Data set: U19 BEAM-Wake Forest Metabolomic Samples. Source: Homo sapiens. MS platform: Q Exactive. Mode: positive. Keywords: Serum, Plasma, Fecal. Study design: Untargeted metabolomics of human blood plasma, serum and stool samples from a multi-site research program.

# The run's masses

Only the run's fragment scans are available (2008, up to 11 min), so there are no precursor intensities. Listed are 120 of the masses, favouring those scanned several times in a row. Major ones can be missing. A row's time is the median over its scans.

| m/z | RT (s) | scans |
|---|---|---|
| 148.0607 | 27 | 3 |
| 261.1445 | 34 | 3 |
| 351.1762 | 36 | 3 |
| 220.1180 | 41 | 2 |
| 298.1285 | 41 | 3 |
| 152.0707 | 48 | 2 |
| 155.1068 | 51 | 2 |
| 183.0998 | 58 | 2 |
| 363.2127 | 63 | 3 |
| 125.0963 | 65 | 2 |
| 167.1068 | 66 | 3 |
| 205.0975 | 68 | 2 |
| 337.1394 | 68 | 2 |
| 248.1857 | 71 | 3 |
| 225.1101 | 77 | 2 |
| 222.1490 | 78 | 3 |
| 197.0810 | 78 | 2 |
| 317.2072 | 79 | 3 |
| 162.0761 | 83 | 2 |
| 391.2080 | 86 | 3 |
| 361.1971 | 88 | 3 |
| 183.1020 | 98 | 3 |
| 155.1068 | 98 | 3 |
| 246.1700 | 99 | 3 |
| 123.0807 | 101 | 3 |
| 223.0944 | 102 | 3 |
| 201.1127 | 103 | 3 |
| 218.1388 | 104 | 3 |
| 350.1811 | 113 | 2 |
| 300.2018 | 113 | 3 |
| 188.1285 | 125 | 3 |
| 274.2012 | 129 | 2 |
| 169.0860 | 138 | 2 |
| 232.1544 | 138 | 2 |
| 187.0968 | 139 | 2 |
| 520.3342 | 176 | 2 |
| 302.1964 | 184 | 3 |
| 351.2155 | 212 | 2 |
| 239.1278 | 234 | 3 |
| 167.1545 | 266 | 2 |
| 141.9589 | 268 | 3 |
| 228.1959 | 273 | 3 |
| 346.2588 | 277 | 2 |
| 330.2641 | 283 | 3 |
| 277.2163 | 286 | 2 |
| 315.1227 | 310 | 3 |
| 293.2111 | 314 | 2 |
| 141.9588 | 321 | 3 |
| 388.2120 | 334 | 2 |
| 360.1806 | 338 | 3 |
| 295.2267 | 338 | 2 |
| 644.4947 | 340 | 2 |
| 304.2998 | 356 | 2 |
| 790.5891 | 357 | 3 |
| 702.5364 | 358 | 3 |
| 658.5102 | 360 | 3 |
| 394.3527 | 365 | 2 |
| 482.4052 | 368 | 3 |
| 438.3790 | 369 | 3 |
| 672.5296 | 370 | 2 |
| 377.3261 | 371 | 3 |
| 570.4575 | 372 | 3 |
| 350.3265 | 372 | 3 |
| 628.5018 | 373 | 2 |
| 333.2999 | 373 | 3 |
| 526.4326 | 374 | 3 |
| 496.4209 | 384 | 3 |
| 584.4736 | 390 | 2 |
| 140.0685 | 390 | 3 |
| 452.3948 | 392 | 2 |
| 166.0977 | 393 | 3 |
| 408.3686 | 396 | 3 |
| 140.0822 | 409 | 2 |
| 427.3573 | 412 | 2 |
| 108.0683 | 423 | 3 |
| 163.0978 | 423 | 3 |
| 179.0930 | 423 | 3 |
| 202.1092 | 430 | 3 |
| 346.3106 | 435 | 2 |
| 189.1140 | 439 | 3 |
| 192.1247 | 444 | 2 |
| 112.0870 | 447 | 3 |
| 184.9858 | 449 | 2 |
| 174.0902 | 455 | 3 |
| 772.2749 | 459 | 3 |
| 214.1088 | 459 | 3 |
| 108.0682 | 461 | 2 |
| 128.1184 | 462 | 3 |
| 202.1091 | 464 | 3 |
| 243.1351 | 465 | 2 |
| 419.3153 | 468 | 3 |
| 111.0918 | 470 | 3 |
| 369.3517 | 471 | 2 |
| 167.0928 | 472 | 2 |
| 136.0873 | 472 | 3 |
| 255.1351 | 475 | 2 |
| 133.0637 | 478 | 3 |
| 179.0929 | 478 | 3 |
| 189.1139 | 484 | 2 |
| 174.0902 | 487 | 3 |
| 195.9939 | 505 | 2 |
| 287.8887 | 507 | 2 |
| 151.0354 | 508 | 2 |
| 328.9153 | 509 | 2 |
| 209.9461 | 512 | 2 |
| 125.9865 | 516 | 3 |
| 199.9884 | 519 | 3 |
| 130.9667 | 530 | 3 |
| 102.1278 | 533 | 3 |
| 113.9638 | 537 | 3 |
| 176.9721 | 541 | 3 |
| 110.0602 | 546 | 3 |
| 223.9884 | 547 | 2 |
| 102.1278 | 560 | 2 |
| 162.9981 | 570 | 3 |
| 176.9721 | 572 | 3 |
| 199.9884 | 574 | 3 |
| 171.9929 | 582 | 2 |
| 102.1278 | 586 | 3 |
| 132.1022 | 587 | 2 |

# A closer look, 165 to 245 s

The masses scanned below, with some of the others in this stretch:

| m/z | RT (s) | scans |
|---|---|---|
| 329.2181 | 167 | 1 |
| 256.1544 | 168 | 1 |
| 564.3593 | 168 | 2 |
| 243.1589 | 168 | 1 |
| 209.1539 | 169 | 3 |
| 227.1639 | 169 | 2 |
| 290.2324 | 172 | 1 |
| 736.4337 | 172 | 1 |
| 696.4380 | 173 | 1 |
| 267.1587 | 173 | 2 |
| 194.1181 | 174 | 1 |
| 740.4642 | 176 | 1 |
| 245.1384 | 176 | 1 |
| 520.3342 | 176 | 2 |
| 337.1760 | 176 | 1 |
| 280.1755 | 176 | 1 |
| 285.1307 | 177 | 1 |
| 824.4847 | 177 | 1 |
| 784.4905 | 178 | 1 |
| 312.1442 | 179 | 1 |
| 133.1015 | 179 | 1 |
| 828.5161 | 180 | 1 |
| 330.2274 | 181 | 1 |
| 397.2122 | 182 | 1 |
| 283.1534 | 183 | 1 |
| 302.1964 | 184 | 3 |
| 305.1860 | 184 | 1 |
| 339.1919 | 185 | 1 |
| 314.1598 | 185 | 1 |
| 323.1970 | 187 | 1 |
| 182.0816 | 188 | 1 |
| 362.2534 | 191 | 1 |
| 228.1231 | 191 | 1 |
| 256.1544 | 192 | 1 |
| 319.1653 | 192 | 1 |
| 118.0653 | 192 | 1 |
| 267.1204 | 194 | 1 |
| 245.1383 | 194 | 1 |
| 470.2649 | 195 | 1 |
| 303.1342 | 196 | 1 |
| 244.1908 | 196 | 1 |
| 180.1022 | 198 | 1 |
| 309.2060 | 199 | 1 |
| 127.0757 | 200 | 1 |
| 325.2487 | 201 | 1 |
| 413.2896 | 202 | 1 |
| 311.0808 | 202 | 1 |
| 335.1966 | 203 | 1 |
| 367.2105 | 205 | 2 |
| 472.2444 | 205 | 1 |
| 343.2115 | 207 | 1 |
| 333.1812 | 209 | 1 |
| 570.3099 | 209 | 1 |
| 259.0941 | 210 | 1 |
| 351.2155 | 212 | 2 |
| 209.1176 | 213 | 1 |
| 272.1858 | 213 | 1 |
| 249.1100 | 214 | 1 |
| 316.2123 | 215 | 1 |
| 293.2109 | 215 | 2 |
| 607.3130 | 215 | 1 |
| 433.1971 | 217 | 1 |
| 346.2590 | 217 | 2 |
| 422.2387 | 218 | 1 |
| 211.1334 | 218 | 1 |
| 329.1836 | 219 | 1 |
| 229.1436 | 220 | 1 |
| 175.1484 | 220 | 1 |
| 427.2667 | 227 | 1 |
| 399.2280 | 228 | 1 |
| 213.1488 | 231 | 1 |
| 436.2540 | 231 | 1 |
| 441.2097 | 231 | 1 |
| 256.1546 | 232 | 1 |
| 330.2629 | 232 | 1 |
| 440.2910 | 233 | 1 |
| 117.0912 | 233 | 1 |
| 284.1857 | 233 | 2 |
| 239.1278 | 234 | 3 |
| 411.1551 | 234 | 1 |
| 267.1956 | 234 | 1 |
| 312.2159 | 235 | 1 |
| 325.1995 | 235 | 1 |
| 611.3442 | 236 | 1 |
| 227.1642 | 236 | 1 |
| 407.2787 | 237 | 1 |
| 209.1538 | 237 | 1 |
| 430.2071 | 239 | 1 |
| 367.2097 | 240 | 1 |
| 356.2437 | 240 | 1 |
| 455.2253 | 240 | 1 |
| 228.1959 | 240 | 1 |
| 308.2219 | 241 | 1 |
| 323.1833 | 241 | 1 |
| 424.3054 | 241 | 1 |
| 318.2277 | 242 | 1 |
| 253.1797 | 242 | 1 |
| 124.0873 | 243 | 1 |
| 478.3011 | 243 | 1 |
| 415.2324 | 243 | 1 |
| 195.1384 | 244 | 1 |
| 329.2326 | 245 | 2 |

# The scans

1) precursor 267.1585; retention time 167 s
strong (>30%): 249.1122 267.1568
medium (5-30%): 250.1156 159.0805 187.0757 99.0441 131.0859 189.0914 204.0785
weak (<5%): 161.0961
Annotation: Low-mass fragments fit 131.0859 C10H11+, 99.0441 C5H7O2+.

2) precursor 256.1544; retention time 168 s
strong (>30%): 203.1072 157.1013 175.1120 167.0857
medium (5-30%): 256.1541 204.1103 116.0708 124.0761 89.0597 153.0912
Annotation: C13H22NO4+; most likely C13H18O4 as [M+NH4]+. No structure assigned.
Fragment ions:
  89.0597: C4H9O2+
  153.0912: C9H13O2+
  157.1013: C12H13+
  167.0857: C13H11+
  175.1120: C12H15O+
  203.1072: C13H15O2+
  256.1541: C13H22NO4+ (precursor)

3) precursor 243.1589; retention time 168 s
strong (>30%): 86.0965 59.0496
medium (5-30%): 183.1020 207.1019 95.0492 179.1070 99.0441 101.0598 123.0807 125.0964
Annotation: Low-mass fragments fit 125.0964 C8H13O+, 123.0807 C8H11O+, 101.0598 C5H9O2+, 99.0441 C5H7O2+, 95.0492 C6H7O+, 86.0965 C5H12N+, 59.0496 C3H7O+. Often a marker: 86.0965 (leucine or isoleucine immonium); isomers are possible.

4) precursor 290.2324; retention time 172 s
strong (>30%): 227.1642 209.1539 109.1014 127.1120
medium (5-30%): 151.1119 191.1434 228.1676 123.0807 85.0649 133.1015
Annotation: C15H32NO4+; most likely C15H28O4 as [M+NH4]+. No structure assigned.
Fragment ions:
  85.0649: C5H9O+
  109.1014: C8H13+
  123.0807: C8H11O+
  127.1120: C8H15O+
  133.1015: C10H13+
  151.1119: C10H15O+
  191.1434: C13H19O+
  209.1539: C13H21O2+
  227.1642: C13H23O3+

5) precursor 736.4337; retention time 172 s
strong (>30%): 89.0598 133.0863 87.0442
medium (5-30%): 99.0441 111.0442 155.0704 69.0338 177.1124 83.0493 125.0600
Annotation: C32H66NO17+; most likely C32H62O17 as [M+NH4]+. No structure assigned.
Fragment ions:
  69.0338: C4H5O+
  83.0493: C5H7O+
  87.0442: C4H7O2+
  89.0598: C4H9O2+
  99.0441: C5H7O2+
  111.0442: C6H7O2+
  125.0600: C7H9O2+
  133.0863: C6H13O3+
  155.0704: C8H11O3+
  177.1124: C8H17O4+
Chance of each structure for C32H62O17 [M+NH4]+:
  OCCOCCOCCOCCOCCOCCOCCOC1COC2C(OCCOCCOCCOCCOCCOCCO)COC12 (in silico) 12%
  none of these 88%

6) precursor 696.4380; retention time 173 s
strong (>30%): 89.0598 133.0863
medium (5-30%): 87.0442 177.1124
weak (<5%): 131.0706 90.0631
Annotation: [M+NH4]+ of C30H62O16, probably HO-PEG15-OH, OCCOCCOCCOCCOCCOCCOCCOCCOCCOCCOCCOCCOCCOCCOCCO. Likely class: Organooxygen compounds.
Fragment ions:
  87.0442: C4H7O2+
  89.0598: C4H9O2+
  131.0706: C6H11O3+
  133.0863: C6H13O3+
  177.1124: C8H17O4+
Chance of each structure for C30H62O16 [M+NH4]+:
  HO-PEG15-OH, OCCOCCOCCOCCOCCOCCOCCOCCOCCOCCOCCOCCOCCOCCOCCO 89%
  none of these 11%

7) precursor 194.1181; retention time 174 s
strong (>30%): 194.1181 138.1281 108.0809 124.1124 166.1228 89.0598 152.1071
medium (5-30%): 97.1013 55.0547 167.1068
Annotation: Best ion formula, uncertain: C11H16NO2+. A better scan would help confirm this.
Fragment ions:
  55.0547: C4H7+
  97.1013: C7H13+
  108.0809: C7H10N+
  124.1124: C8H14N+
  138.1281: C9H16N+
  152.1071: C9H14NO+
  166.1228: C10H16NO+
  167.1068: C10H15O2+
  194.1181: C11H16NO2+ (precursor)

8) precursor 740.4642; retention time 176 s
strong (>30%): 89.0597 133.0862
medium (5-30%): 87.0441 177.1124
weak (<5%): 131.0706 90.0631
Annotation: [M+NH4]+ of C32H66O17, probably HO-PEG16-OH, OCCOCCOCCOCCOCCOCCOCCOCCOCCOCCOCCOCCOCCOCCOCCOCCO.
Fragment ions:
  87.0441: C4H7O2+
  89.0597: C4H9O2+
  131.0706: C6H11O3+
  133.0862: C6H13O3+
  177.1124: C8H17O4+
Chance of each structure for C32H66O17 [M+NH4]+:
  HO-PEG16-OH, OCCOCCOCCOCCOCCOCCOCCOCCOCCOCCOCCOCCOCCOCCOCCOCCO 84%
  none of these 16%

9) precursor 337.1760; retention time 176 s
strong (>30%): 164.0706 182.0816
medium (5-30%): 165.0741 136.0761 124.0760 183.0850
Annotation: C17H25N2O5+; most likely C17H24N2O5 as [M+H]+. No structure assigned. A better scan would help confirm this.
Fragment ions:
  124.0760: C7H10NO+
  136.0761: C8H10NO+
  164.0706: C9H10NO2+
  182.0816: C9H12NO3+

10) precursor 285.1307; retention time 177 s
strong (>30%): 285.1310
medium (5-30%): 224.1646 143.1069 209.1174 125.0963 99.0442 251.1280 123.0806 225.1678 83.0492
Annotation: Composition C12H22NaO6+; not identified further. Another ion of the same compound would help confirm this.
Fragment ions:
  83.0492: C5H7O+
  99.0442: C5H7O2+
  123.0806: C8H11O+
  125.0963: C8H13O+
  143.1069: C8H15O2+
  209.1174: C12H17O3+
  285.1310: C12H22NaO6+ (precursor)

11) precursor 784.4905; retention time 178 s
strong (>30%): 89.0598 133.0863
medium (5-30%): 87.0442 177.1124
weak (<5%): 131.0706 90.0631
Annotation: [M+NH4]+ of C34H70O18, probably HO-PEG17-OH, OCCOCCOCCOCCOCCOCCOCCOCCOCCOCCOCCOCCOCCOCCOCCOCCOCCO. Likely class: Organooxygen compounds.
Fragment ions:
  87.0442: C4H7O2+
  89.0598: C4H9O2+
  131.0706: C6H11O3+
  133.0863: C6H13O3+
  177.1124: C8H17O4+
Chance of each structure for C34H70O18 [M+NH4]+:
  HO-PEG17-OH, OCCOCCOCCOCCOCCOCCOCCOCCOCCOCCOCCOCCOCCOCCOCCOCCOCCO 87%
  none of these 13%

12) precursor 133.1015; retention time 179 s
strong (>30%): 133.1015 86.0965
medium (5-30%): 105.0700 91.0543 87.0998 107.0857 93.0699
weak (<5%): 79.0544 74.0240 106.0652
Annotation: Precursor loses C2H4 to 105.0700, C3H6 to 91.0543. Low-mass fragments fit 107.0857 C8H11+, 105.0700 C8H9+, 93.0699 C7H9+, 91.0543 C7H7+, 79.0544 C6H7+. Often a marker: 91.0543 (benzyl or tropylium); isomers are possible.

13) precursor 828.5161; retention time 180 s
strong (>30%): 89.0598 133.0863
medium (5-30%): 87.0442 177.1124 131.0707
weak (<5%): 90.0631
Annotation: [M+NH4]+ of C36H74O19, probably OCCOCCOCCOCCOCCOCCOCCOCCOCCOCCOCCOCCOCCOCCOCCOCCOCCOCCO. Likely class: Organooxygen compounds.
Fragment ions:
  87.0442: C4H7O2+
  89.0598: C4H9O2+
  131.0707: C6H11O3+
  133.0863: C6H13O3+
  177.1124: C8H17O4+
Chance of each structure for C36H74O19 [M+NH4]+:
  OCCOCCOCCOCCOCCOCCOCCOCCOCCOCCOCCOCCOCCOCCOCCOCCOCCOCCO 70%
  none of these 30%

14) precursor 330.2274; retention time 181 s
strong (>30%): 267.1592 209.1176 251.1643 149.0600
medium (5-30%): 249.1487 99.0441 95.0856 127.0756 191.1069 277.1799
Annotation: C17H32NO5+; most likely C17H28O5 as [M+NH4]+. No structure assigned.
Fragment ions:
  95.0856: C7H11+
  99.0441: C5H7O2+
  127.0756: C7H11O2+
  149.0600: C9H9O2+
  249.1487: C15H21O3+
  251.1643: C15H23O3+
  267.1592: C15H23O4+
  277.1799: C17H25O3+
Chance of each structure for C17H28O5 [M+NH4]+:
  Arteether, CCOC1OC2OC3(C)CCC4C(C)CCC(C1C)C24OO3 22%
  none of these 78%

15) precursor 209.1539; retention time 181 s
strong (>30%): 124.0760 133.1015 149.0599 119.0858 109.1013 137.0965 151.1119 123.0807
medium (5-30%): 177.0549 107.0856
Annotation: C13H21O2+; most likely C13H20O2 as [M+H]+. No structure assigned.
Fragment ions:
  107.0856: C8H11+
  109.1013: C8H13+
  119.0858: C9H11+
  123.0807: C8H11O+
  133.1015: C10H13+
  137.0965: C9H13O+
  151.1119: C10H15O+

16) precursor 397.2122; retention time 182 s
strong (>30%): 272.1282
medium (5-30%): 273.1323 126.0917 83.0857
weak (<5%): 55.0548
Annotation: Best ion formula, uncertain: C23H29N2O4+.
Fragment ions:
  55.0548: C4H7+
  83.0857: C6H11+
  126.0917: C7H12NO+
  272.1282: C16H18NO3+

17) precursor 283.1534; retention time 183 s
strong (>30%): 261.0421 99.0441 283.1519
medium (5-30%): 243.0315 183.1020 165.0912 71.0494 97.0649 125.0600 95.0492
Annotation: Best ion formula, uncertain: C15H23O5+. A better scan would help confirm this.

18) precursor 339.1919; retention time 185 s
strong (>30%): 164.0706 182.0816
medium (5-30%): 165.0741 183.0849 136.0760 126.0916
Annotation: Tentative formulas, best first: C17H27N2O5+, score 0.71. The first would be C17H26N2O5 as [M+H]+. Assuming C17H27N2O5+: assigned product ions: 182.0816 C9H12NO3+, 164.0706 C9H10NO2+, 136.0760 C8H10NO+, 126.0916 C7H12NO+.

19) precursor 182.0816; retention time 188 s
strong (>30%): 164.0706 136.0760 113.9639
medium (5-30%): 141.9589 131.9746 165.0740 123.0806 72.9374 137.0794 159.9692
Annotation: C9H12NO3+; most likely C9H11NO3 as [M+H]+. No structure assigned.
Fragment ions:
  123.0806: C8H11O+
  136.0760: C8H10NO+
  164.0706: C9H10NO2+

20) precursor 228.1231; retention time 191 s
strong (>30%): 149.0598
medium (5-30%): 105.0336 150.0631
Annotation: [M+NH4]+ of C11H14O4, probably 2-(2-Hydroxyethoxy)ethyl benzoate, O=C(OCCOCCO)c1ccccc1. Likely class: Benzene and substituted derivatives.
Fragment ions:
  105.0336: C7H5O+ benzoyl
  149.0598: C9H9O2+
Chance of each structure for C11H14O4 [M+NH4]+:
  2-(2-Hydroxyethoxy)ethyl benzoate, O=C(OCCOCCO)c1ccccc1 82%
  none of these 18%

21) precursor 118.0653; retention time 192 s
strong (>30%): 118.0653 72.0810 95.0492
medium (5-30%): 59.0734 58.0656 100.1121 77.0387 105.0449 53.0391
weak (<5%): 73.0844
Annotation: Composition C8H8N+; not identified further.

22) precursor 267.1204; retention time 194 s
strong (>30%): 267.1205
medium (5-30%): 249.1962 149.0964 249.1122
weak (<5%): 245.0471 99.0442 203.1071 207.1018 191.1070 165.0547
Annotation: C12H20NaO5+; most likely C12H20O5 as [M+Na]+. No structure assigned. A better scan would help confirm this.
Fragment ions:
  99.0442: C5H7O2+
  149.0964: C10H13O+
  165.0547: C9H9O3+
  191.1070: C12H15O2+
  207.1018: C12H15O3+
  267.1205: C12H20NaO5+ (precursor)

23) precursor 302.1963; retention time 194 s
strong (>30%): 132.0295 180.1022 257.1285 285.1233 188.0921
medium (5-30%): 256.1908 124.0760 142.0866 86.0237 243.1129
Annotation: C15H28NO5+; most likely C15H27NO5 as [M+H]+. No structure assigned. Much of the strong signal is not assigned to this ion.

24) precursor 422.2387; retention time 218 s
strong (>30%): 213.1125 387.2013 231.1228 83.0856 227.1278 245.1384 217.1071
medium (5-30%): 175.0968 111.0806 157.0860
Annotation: Best ion formula, uncertain: C19H36NO9+.
Fragment ions:
  83.0856: C6H11+
  111.0806: C7H11O+
  157.0860: C8H13O3+
  175.0968: C8H15O4+
  213.1125: C11H17O4+
  217.1071: C10H17O5+
  227.1278: C12H19O4+
  231.1228: C11H19O5+
  245.1384: C12H21O5+
  387.2013: C19H31O8+

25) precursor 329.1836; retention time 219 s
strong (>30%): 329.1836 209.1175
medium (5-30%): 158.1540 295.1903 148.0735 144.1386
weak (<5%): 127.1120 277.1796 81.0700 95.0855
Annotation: Best ion formula, uncertain: C17H26N2NaO3+. Another ion of the same compound would help confirm this.
Fragment ions:
  81.0700: C6H9+
  95.0855: C7H11+
  127.1120: C8H15O+
  144.1386: C8H18NO+
  148.0735: C7H11NNaO+
  158.1540: C9H20NO+
  209.1175: C12H17O3+
  277.1796: C17H25O3+
  329.1836: C17H26N2NaO3+ (precursor)

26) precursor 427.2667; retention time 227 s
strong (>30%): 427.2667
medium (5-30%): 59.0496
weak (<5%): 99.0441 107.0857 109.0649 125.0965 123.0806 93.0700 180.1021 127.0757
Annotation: A weak lead: MG 18:1;O3, C21H40O7, [M+Na]+. Another ion of the same compound would help confirm this.
Fragment ions:
  59.0496: C3H7O+
  93.0700: C7H9+
  99.0441: C5H7O2+
  107.0857: C8H11+
  109.0649: C7H9O+
  123.0806: C8H11O+
  125.0965: C8H13O+
  127.0757: C7H11O2+
  427.2667: C21H40NaO7+ (precursor)

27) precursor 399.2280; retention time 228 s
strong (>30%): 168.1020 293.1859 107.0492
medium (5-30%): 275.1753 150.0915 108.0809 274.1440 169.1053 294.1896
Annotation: C23H31N2O4+; most likely C23H30N2O4 as [M+H]+. No structure assigned.
Fragment ions:
  107.0492: C7H7O+
  108.0809: C7H10N+
  150.0915: C9H12NO+
  168.1020: C9H14NO2+
  274.1440: C16H20NO3+
  275.1753: C16H23N2O2+
  293.1859: C16H25N2O3+

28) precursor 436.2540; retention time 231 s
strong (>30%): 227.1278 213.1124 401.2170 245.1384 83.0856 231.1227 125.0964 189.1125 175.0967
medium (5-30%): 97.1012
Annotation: Best ion formula, uncertain: C20H38NO9+.
Fragment ions:
  83.0856: C6H11+
  97.1012: C7H13+
  125.0964: C8H13O+
  175.0967: C8H15O4+
  189.1125: C9H17O4+
  213.1124: C11H17O4+
  227.1278: C12H19O4+
  231.1227: C11H19O5+
  245.1384: C12H21O5+
  401.2170: C20H33O8+

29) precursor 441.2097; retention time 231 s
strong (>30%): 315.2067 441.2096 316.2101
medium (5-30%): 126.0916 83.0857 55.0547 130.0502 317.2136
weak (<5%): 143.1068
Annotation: Composition C20H34NaO9+; not identified further. A better scan would help confirm this.

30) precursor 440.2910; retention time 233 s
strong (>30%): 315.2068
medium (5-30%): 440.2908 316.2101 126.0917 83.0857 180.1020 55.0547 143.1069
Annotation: Tentative formulas, best first: C26H38N3O3+, score 0.62. The first would be C26H37N3O3 as [M+H]+. Assuming C26H38N3O3+: peaks explained: 315.2068 C19H27N2O2+, 180.1020 C10H14NO2+, 143.1069 C8H15O2+, 126.0917 C7H12NO+, 83.0857 C6H11+, 55.0547 C4H7+.

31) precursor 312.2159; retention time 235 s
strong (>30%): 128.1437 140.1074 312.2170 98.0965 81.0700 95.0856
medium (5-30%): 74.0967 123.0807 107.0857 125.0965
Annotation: Best ion formula, uncertain: C17H30NO4+. A better scan would help confirm this.
Fragment ions:
  74.0967: C4H12N+
  81.0700: C6H9+
  95.0856: C7H11+
  98.0965: C6H12N+
  107.0857: C8H11+
  123.0807: C8H11O+
  125.0965: C8H13O+
  128.1437: C8H18N+
  140.1074: C8H14NO+
  312.2170: C17H30NO4+ (precursor)

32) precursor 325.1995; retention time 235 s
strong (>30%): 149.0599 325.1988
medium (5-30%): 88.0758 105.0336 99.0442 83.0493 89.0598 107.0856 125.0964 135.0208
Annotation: Low-mass fragments fit 125.0964 C8H13O+, 107.0856 C8H11+, 99.0442 C5H7O2+, 89.0598 C4H9O2+, 88.0758 C4H10NO+, 83.0493 C5H7O+. Often a marker: 89.0598 (polyethylene glycol unit); isomers are possible.

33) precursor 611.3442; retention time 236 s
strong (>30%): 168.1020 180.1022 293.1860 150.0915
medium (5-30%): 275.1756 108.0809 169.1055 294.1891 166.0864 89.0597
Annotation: Best ion formula, uncertain: C33H47N4O7+.
Fragment ions:
  108.0809: C7H10N+
  150.0915: C9H12NO+
  166.0864: C9H12NO2+
  168.1020: C9H14NO2+
  180.1022: C10H14NO2+
  275.1756: C16H23N2O2+
  293.1860: C16H25N2O3+

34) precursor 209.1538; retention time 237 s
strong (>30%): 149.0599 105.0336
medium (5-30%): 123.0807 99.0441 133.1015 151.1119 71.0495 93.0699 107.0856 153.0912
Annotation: C13H21O2+; most likely C13H20O2 as [M+H]+. No structure assigned.
Fragment ions:
  71.0495: C4H7O+
  93.0699: C7H9+
  99.0441: C5H7O2+
  105.0336: C7H5O+
  107.0856: C8H11+
  123.0807: C8H11O+
  133.1015: C10H13+
  151.1119: C10H15O+
  153.0912: C9H13O2+
Chance of each structure for C13H20O2 [M+H]+:
  CC(=O)C=CC12OC1(C)CCCC2(C)C 6%
  CC1=CC(=O)CC(C)(C)C1C=CC(C)O 6%
  none of these 88%

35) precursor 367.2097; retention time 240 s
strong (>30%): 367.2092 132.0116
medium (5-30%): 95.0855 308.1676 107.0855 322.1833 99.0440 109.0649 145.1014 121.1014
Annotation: Best ion formula, uncertain: C18H32NaO6+. Another ion of the same compound would help confirm this.
Fragment ions:
  95.0855: C7H11+
  99.0440: C5H7O2+
  107.0855: C8H11+
  109.0649: C7H9O+
  121.1014: C9H13+
  145.1014: C11H13+
  367.2092: C18H32NaO6+ (precursor)

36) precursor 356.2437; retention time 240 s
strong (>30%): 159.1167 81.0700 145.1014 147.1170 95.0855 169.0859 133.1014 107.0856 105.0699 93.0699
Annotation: Best ion formula, uncertain: C19H34NO5+. A better scan would help confirm this.
Fragment ions:
  81.0700: C6H9+
  93.0699: C7H9+
  95.0855: C7H11+
  105.0699: C8H9+
  107.0856: C8H11+
  133.1014: C10H13+
  145.1014: C11H13+
  147.1170: C11H15+
  159.1167: C12H15+
  169.0859: C9H13O3+

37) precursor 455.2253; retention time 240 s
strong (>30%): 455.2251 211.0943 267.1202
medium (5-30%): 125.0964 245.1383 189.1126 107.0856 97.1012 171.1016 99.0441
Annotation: Best ion formula, uncertain: C21H36NaO9+.
Fragment ions:
  97.1012: C7H13+
  99.0441: C5H7O2+
  107.0856: C8H11+
  125.0964: C8H13O+
  171.1016: C9H15O3+
  189.1126: C9H17O4+
  211.0943: C9H16NaO4+
  245.1383: C12H21O5+
  267.1202: C12H20NaO5+
  455.2251: C21H36NaO9+ (precursor)

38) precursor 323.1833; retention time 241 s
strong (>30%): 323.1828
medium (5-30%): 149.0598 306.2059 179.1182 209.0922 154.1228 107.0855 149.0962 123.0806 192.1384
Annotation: C16H28NaO5+; most likely C16H28O5 as [M+Na]+. No structure assigned. Another ion of the same compound would help confirm this.
Fragment ions:
  107.0855: C8H11+
  123.0806: C8H11O+
  149.0598: C9H9O2+
  149.0962: C10H13O+
  323.1828: C16H28NaO5+ (precursor)

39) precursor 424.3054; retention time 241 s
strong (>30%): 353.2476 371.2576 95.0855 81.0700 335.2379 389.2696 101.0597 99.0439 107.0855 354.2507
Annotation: C24H42NO5+; most likely C24H38O5 as [M+NH4]+. No structure assigned.
Fragment ions:
  81.0700: C6H9+
  95.0855: C7H11+
  99.0439: C5H7O2+
  101.0597: C5H9O2+
  107.0855: C8H11+
  335.2379: C24H31O+
  353.2476: C24H33O2+
  371.2576: C24H35O3+
  389.2696: C24H37O4+

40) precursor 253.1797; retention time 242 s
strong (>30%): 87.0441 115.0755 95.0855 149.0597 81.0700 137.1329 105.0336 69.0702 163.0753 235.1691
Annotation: Precursor loses H2O to 235.1691. Low-mass fragments fit 137.1329 C10H17+, 115.0755 C6H11O2+, 95.0855 C7H11+, 87.0441 C4H7O2+, 81.0700 C6H9+, 69.0702 C5H9+.

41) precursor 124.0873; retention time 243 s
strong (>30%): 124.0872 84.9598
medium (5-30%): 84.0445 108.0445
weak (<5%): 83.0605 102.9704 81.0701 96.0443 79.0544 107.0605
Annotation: Best ion formula, uncertain: C6H10N3+. May be an in-source fragment.

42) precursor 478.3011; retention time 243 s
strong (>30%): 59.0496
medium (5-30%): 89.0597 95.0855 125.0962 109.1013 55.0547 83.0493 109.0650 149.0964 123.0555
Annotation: C23H44NO9+; most likely C23H40O9 as [M+NH4]+. No structure assigned.
Fragment ions:
  55.0547: C4H7+
  59.0496: C3H7O+
  83.0493: C5H7O+
  89.0597: C4H9O2+
  95.0855: C7H11+
  109.0650: C7H9O+
  109.1013: C8H13+
  125.0962: C8H13O+
  149.0964: C10H13O+

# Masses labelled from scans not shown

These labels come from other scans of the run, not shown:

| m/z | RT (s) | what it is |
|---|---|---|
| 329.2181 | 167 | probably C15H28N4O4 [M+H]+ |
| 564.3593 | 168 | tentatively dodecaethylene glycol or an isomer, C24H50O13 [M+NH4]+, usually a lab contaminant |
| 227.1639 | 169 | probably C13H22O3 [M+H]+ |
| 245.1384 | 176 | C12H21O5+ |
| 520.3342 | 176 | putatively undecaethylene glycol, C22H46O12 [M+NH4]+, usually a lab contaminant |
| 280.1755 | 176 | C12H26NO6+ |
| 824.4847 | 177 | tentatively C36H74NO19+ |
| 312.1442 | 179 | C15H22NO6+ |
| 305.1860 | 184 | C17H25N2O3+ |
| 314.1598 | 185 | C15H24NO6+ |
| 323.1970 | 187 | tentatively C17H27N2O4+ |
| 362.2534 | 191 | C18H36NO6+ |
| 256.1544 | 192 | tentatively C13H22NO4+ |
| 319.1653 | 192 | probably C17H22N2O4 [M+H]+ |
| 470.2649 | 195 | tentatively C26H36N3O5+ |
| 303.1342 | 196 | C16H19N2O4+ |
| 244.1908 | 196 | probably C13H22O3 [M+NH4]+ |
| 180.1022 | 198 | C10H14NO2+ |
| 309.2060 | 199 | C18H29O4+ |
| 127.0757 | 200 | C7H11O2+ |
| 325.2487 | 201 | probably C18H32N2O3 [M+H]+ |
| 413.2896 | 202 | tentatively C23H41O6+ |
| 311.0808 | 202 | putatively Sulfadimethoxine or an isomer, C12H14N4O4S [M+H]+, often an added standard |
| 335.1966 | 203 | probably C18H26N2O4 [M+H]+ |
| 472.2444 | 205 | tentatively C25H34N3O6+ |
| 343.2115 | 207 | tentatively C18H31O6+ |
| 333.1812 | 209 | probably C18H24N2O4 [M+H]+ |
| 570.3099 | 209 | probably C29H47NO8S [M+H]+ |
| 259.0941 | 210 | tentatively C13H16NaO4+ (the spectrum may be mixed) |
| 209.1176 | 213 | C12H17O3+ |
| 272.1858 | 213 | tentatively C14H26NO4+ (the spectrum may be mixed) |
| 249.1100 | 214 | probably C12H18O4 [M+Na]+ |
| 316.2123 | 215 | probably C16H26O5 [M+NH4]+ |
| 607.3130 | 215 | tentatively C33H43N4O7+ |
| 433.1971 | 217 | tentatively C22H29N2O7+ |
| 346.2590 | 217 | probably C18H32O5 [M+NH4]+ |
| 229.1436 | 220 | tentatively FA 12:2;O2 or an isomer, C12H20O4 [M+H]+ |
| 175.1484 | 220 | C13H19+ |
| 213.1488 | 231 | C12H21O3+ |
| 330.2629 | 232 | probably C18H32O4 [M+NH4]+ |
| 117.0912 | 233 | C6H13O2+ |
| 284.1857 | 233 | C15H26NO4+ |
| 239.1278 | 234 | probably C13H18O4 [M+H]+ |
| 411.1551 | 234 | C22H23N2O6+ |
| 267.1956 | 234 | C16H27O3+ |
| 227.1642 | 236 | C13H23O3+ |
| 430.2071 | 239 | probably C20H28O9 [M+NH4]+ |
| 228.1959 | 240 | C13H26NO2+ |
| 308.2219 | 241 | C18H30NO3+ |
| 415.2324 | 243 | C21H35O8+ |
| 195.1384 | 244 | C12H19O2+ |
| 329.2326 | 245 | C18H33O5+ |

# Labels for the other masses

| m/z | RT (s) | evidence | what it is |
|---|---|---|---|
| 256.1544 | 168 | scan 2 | probably C13H18O4 [M+NH4]+ |
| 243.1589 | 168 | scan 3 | unknown |
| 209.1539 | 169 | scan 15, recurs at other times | probably C13H20O2 [M+H]+ (perhaps background, or a peak's tail) |
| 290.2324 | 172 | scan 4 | probably C15H28O4 [M+NH4]+ |
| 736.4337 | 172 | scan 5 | probably C32H62O17 [M+NH4]+, in a PEG-type series, so probably a contaminant |
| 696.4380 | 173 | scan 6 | likely HO-PEG15-OH, C30H62O16 [M+NH4]+, usually a lab contaminant |
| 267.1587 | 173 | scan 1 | unknown |
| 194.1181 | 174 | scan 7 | tentatively C11H16NO2+ |
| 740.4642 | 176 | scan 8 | likely HO-PEG16-OH, C32H66O17 [M+NH4]+, usually a lab contaminant |
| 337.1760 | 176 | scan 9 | probably C17H24N2O5 [M+H]+ |
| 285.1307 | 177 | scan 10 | probably C12H22NaO6+ |
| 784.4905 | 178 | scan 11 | likely HO-PEG17-OH, C34H70O18 [M+NH4]+, usually a lab contaminant |
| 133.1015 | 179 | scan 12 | unknown |
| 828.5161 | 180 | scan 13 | likely OCCOCCOCCOCCOCCOCCOCCOCCOCCOCCOCCOCCOCCOCCOCCOCCOCCOCCO, C36H74O19 [M+NH4]+, usually a lab contaminant |
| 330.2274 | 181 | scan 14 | probably C17H28O5 [M+NH4]+ |
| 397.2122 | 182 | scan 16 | tentatively C23H29N2O4+ |
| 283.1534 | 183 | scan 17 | tentatively C15H23O5+ |
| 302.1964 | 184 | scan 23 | probably C15H27NO5 [M+H]+ (the spectrum may be mixed) |
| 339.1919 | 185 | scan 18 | unknown |
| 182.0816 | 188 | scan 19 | probably C9H11NO3 [M+H]+ |
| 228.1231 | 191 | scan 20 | likely 2-(2-Hydroxyethoxy)ethyl benzoate, C11H14O4 [M+NH4]+, usually a lab contaminant |
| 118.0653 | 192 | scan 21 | probably C8H8N+ |
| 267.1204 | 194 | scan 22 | probably C12H20O5 [M+Na]+ |
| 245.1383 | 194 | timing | probably [M+H]+ of the molecule that gives 267.1204 (C12H20O5) |
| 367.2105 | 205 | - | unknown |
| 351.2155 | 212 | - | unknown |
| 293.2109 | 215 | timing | probably [M+H-2H2O]+ of the molecule that gives 346.2590 (C18H32O5) |
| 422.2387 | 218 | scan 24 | tentatively C19H36NO9+ |
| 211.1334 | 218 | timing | probably [M+H-H2O]+ of the molecule that gives 229.1436 (tentatively FA 12:2;O2 or an isomer) |
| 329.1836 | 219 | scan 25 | tentatively C17H26N2NaO3+ |
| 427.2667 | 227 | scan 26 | tentatively MG 18:1;O3, C21H40O7 [M+Na]+ |
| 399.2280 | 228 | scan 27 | probably C23H30N2O4 [M+H]+ |
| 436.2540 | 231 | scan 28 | tentatively C20H38NO9+ |
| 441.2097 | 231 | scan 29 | probably C20H34NaO9+ |
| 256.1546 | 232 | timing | probably [M+NH4]+ of the molecule that gives 239.1278 (C13H18O4) |
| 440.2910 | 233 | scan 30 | unknown |
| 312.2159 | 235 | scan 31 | tentatively C17H30NO4+ |
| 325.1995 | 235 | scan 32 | unknown |
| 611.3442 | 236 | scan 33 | tentatively C33H47N4O7+ |
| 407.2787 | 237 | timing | probably [M+H]+ of the molecule that gives 424.3054 (C24H38O5) |
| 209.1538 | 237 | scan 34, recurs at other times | probably C13H20O2 [M+H]+ (perhaps background, or a peak's tail) |
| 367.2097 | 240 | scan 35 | tentatively C18H32NaO6+ |
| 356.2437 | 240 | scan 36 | tentatively C19H34NO5+ |
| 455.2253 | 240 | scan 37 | tentatively C21H36NaO9+ |
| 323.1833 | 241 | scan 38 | probably C16H28O5 [M+Na]+ |
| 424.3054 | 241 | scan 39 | probably C24H38O5 [M+NH4]+ |
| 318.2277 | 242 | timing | probably [M+NH4]+ of the molecule that gives 323.1833 (C16H28O5) |
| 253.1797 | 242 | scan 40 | unknown |
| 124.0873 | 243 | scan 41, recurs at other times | tentatively C6H10N3+ (perhaps background, or a peak's tail) |
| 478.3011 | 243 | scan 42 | probably C23H40O9 [M+NH4]+ |

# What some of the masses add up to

- At 194 s, 2 masses probably come from one molecule, C12H20O5: 267.1204 [M+Na]+ and 245.1383 [M+H]+.
- At 217 s, 2 masses probably come from one molecule, C18H32O5: 346.2590 [M+NH4]+ and 293.2109 [M+H-2H2O]+.
- At 220 s, 2 masses probably come from one molecule, tentatively FA 12:2;O2 or an isomer (C12H20O4): 229.1436 [M+H]+ and 211.1334 [M+H-H2O]+.
- At 234 s, 2 masses probably come from one molecule, C13H18O4: 239.1278 [M+H]+ and 256.1546 [M+NH4]+.
- At 241 s, 2 masses probably come from one molecule, C16H28O5: 323.1833 [M+Na]+ and 318.2277 [M+NH4]+.
- At 241 s, 2 masses probably come from one molecule, C24H38O5: 424.3054 [M+NH4]+ and 407.2787 [M+H]+.